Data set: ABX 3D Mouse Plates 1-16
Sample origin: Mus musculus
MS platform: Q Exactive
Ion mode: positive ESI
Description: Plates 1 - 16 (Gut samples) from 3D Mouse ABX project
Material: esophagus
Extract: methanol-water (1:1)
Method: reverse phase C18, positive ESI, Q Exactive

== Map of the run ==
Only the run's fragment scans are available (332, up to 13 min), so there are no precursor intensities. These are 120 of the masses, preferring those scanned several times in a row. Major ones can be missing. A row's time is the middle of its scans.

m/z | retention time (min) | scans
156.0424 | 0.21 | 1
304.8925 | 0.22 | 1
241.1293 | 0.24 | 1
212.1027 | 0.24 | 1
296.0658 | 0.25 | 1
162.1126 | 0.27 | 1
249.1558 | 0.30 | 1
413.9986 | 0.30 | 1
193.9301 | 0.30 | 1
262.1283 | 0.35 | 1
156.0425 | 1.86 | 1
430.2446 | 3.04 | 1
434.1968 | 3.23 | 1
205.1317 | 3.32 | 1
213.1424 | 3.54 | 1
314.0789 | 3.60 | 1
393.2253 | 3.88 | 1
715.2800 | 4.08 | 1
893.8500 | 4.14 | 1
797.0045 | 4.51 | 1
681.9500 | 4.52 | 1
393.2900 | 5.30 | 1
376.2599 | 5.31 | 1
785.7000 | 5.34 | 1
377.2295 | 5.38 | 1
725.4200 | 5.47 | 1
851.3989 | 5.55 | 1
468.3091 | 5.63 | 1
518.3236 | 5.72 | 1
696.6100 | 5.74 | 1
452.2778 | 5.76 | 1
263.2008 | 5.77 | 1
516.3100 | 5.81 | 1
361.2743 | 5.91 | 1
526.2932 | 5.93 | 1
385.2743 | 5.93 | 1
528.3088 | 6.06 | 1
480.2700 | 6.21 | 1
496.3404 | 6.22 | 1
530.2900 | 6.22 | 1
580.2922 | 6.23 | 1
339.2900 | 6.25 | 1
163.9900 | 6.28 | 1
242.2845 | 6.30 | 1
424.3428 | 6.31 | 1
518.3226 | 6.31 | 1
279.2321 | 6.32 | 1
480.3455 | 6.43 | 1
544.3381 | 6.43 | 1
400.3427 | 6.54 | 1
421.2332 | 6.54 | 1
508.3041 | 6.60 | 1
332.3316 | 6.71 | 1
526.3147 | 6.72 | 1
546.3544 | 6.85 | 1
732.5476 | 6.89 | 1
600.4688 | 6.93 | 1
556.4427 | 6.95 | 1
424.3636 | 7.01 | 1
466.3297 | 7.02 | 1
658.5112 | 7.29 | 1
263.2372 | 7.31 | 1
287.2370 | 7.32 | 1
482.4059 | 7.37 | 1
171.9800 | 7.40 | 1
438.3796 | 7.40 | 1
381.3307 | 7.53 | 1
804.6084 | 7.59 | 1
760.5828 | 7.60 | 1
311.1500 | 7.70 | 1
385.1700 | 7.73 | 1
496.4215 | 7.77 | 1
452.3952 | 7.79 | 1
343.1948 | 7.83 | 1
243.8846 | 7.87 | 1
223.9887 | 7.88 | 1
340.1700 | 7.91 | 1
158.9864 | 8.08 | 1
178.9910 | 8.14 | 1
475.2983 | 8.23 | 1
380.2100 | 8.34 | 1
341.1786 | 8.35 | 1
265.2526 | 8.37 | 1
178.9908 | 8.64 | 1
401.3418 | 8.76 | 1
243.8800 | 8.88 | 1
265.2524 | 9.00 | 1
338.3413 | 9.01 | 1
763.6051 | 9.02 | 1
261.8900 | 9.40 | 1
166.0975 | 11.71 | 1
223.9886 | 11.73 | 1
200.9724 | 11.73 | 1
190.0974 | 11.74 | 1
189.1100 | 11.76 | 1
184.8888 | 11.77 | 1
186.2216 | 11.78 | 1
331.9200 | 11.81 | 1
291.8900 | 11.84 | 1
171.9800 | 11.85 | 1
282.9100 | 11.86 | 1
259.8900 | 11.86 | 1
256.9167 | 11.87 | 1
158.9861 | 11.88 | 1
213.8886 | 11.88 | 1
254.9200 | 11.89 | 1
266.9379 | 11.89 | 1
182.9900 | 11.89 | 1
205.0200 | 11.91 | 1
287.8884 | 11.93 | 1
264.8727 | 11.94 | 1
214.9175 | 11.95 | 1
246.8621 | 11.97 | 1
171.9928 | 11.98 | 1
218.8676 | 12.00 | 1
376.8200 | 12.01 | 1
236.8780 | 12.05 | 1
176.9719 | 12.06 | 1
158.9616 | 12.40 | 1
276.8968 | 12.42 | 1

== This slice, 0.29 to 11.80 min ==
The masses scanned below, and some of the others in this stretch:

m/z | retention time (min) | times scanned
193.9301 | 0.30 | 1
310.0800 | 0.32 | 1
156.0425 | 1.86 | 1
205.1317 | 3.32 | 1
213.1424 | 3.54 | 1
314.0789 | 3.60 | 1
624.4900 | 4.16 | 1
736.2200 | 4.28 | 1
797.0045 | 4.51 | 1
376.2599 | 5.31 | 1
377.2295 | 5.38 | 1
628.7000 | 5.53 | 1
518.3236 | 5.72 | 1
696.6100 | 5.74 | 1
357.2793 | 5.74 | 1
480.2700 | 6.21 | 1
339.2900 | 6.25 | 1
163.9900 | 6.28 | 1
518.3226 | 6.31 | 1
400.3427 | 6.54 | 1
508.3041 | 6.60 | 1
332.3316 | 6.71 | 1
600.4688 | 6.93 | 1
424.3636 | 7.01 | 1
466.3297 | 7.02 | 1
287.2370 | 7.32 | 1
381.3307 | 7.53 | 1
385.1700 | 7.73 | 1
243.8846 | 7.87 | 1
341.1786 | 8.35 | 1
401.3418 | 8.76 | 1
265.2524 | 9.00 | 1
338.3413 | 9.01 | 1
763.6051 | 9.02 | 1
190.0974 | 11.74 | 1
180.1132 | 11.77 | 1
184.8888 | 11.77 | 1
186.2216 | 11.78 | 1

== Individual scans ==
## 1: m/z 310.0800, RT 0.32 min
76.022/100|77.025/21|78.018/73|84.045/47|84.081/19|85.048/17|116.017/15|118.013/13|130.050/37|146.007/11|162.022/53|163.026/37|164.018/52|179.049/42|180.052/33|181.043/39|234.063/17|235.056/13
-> Low-mass fragments fit 130.050 C5H8NO3+, 84.081 C5H10N+, 84.045 C4H6NO+. Often a marker: 84.081 (lysine or pipecolate immonium), 84.045 (glutamate or glutamine fragment); isomers are possible.

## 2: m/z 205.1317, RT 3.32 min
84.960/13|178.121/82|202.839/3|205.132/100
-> Composition C10H18N2NaO+; not identified further. (p = 0.94).
Peak formulas, by exact mass: 205.132 = C10H18N2NaO+ (precursor) | 178.121 = C9H17NNaO+ loss of HCN

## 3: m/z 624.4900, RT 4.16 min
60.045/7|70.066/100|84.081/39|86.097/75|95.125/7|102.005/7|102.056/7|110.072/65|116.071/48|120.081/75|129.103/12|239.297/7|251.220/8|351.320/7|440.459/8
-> Low-mass fragments fit 129.103 C6H13N2O+, 120.081 C8H10N+, 116.071 C5H10NO2+, 110.072 C5H8N3+, 102.056 C4H8NO2+, 86.097 C5H12N+, 84.081 C5H10N+, 70.066 C4H8N+, 60.045 C2H6NO+. Often a marker: 120.081 (phenylalanine immonium), 110.072 (histidine immonium), 86.097 (leucine or isoleucine immonium); isomers are possible.

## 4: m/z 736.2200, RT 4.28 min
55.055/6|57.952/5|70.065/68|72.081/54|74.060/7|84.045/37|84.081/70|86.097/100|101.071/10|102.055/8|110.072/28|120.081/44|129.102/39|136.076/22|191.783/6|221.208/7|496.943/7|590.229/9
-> Low-mass fragments fit 136.076 C8H10NO+, 129.102 C6H13N2O+, 120.081 C8H10N+, 110.072 C5H8N3+, 102.055 C4H8NO2+, 101.071 C4H9N2O+, 86.097 C5H12N+, 84.081 C5H10N+, 84.045 C4H6NO+, 74.060 C3H8NO+, 72.081 C4H10N+, 70.065 C4H8N+, 55.055 C4H7+. Often a marker: 136.076 (tyrosine immonium), 120.081 (phenylalanine immonium), 110.072 (histidine immonium); isomers are possible. Ranked ion formulas (unconfirmed): C32H38N3O17+ 0.29.

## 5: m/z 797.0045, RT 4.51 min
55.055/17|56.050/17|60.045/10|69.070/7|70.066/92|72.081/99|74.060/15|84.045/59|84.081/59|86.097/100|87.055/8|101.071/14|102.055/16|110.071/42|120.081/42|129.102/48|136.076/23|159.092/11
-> Low-mass fragments fit 159.092 C10H11N2+, 136.076 C8H10NO+, 129.102 C6H13N2O+, 120.081 C8H10N+, 110.071 C5H8N3+, 102.055 C4H8NO2+, 101.071 C4H9N2O+, 87.055 C3H7N2O+, 86.097 C5H12N+, 84.081 C5H10N+, 84.045 C4H6NO+, 74.060 C3H8NO+, 72.081 C4H10N+, 70.066 C4H8N+, 69.070 C5H9+, 60.045 C2H6NO+, 56.050 C3H6N+, 55.055 C4H7+. Often a marker: 136.076 (tyrosine immonium), 120.081 (phenylalanine immonium), 110.071 (histidine immonium); isomers are possible.

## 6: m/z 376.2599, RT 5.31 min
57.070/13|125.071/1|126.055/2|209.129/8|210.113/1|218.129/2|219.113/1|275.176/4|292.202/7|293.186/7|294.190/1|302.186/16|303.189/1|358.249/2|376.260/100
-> Composition C21H34N3O3+; not identified further. (p = 0.97). Class: Benzene and substituted derivatives.
Peak formulas, by exact mass: 376.260 = C21H34N3O3+ (precursor) | 358.249 = C21H32N3O2+ loss of H2O | 302.186 = C17H24N3O2+ loss of C4H10O | 293.186 = C16H25N2O3+ loss of C5H9N | 292.202 = C16H26N3O2+ loss of C5H8O | 275.176 = C16H23N2O2+ | 219.113 = C12H15N2O2+ | 218.129 = C12H16N3O+ | 210.113 = C11H16NO3+ | 209.129 = C11H17N2O2+ | 126.055 = C6H8NO2+ | 57.070 = C4H9+

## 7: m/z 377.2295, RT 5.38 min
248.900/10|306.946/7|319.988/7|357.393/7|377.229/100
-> Tentative composition C20H34NaO5+. This scan alone may not settle the call.

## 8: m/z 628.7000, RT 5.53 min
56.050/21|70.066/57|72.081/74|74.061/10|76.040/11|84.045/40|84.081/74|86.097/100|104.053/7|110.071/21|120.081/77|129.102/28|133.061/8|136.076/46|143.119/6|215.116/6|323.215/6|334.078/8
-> Low-mass fragments fit 136.076 C8H10NO+, 129.102 C6H13N2O+, 120.081 C8H10N+, 110.071 C5H8N3+, 86.097 C5H12N+, 84.081 C5H10N+, 84.045 C4H6NO+, 76.040 C2H6NO2+, 74.061 C3H8NO+, 72.081 C4H10N+, 70.066 C4H8N+, 56.050 C3H6N+. Often a marker: 136.076 (tyrosine immonium), 120.081 (phenylalanine immonium), 110.071 (histidine immonium); isomers are possible.

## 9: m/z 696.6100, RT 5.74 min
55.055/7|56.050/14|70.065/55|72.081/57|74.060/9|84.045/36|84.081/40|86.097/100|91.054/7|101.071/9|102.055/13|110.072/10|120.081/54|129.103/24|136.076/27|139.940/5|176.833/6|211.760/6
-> Low-mass fragments fit 136.076 C8H10NO+, 129.103 C6H13N2O+, 120.081 C8H10N+, 110.072 C5H8N3+, 102.055 C4H8NO2+, 101.071 C4H9N2O+, 91.054 C7H7+, 86.097 C5H12N+, 84.081 C5H10N+, 84.045 C4H6NO+, 74.060 C3H8NO+, 72.081 C4H10N+, 70.065 C4H8N+, 56.050 C3H6N+, 55.055 C4H7+. Often a marker: 136.076 (tyrosine immonium), 120.081 (phenylalanine immonium), 86.097 (leucine or isoleucine immonium); isomers are possible.

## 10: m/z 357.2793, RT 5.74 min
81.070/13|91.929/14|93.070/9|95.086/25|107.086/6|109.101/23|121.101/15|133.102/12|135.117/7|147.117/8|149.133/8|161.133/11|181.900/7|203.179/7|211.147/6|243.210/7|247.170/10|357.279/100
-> Composition C24H37O2+; not identified further. (p = 1.00). Class: Steroids and steroid derivatives.
Peak formulas, by exact mass: 357.279 = C24H37O2+ (precursor) | 247.170 = C16H23O2+ | 243.210 = C18H27+ | 203.179 = C15H23+ | 161.133 = C12H17+ | 149.133 = C11H17+ | 147.117 = C11H15+ | 135.117 = C10H15+ | 133.102 = C10H13+ | 121.101 = C9H13+ | 109.101 = C8H13+ | 107.086 = C8H11+ | 95.086 = C7H11+ | 93.070 = C7H9+ | 81.070 = C6H9+

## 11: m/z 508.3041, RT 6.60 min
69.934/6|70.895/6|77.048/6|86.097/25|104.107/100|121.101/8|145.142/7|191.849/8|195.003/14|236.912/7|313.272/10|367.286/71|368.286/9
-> Composition C24H47NO8P+; not identified further. (p = 0.96).
Peak formulas, by exact mass: 367.286 = C22H39O4+ | 121.101 = C9H13+ | 104.107 = C5H14NO+ | 86.097 = C5H12N+

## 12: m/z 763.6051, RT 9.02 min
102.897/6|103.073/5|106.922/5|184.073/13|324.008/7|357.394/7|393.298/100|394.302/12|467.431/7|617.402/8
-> Tentative composition C42H85NO8P+. The selected precursor is its M+1 isotope peak.

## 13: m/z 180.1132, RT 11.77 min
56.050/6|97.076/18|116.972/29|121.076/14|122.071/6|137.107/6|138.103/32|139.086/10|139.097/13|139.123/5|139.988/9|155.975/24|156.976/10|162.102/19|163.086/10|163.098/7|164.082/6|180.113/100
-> Composition C9H14N3O+; not identified further. (p = 0.99).
Peak formulas, by exact mass: 180.113 = C9H14N3O+ (precursor) | 164.082 = C8H10N3O+ loss of CH4 | 163.086 = C9H11N2O+ loss of NH3 | 162.102 = C9H12N3+ loss of H2O | 139.086 = C7H11N2O+ loss of C2H3N | 138.103 = C7H12N3+ loss of C2H2O | 137.107 = C8H13N2+ loss of HNCO | 122.071 = C6H8N3+ loss of C3H6O | 121.076 = C7H9N2+ loss of C2H5NO | 97.076 = C5H9N2+ loss of C4H5NO | 56.050 = C3H6N+

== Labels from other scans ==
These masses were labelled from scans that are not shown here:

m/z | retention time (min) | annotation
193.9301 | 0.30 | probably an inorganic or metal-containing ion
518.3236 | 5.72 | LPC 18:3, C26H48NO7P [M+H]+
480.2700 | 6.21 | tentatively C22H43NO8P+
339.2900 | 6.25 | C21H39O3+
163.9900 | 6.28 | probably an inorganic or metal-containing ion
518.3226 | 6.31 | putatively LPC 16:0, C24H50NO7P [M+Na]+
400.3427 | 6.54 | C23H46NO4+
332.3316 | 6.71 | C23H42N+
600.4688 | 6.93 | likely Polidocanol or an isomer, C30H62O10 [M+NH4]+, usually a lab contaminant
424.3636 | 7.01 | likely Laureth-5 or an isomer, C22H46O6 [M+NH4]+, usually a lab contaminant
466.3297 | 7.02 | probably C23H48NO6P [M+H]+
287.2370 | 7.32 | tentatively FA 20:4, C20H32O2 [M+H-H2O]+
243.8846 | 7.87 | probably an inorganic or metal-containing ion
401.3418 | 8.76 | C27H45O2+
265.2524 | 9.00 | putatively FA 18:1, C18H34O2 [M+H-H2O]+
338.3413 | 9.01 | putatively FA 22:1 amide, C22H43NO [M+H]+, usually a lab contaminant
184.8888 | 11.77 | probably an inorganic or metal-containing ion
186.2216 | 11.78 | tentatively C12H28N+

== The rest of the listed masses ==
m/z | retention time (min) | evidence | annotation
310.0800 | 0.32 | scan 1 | no label
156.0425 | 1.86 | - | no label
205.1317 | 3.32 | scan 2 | C10H18N2NaO+
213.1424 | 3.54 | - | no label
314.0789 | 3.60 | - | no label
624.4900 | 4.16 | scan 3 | no label
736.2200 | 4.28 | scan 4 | no label
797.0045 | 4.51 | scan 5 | no label
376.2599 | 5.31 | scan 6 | C21H34N3O3+
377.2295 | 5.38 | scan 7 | tentatively C20H34NaO5+
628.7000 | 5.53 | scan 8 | no label
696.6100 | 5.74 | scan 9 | no label
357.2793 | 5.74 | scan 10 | C24H37O2+
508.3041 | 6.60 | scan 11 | C24H47NO8P+
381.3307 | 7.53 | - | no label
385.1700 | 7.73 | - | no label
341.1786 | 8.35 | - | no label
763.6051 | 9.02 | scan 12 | perhaps an isotope peak of C42H85NO8P+
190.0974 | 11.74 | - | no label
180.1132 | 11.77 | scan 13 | C9H14N3O+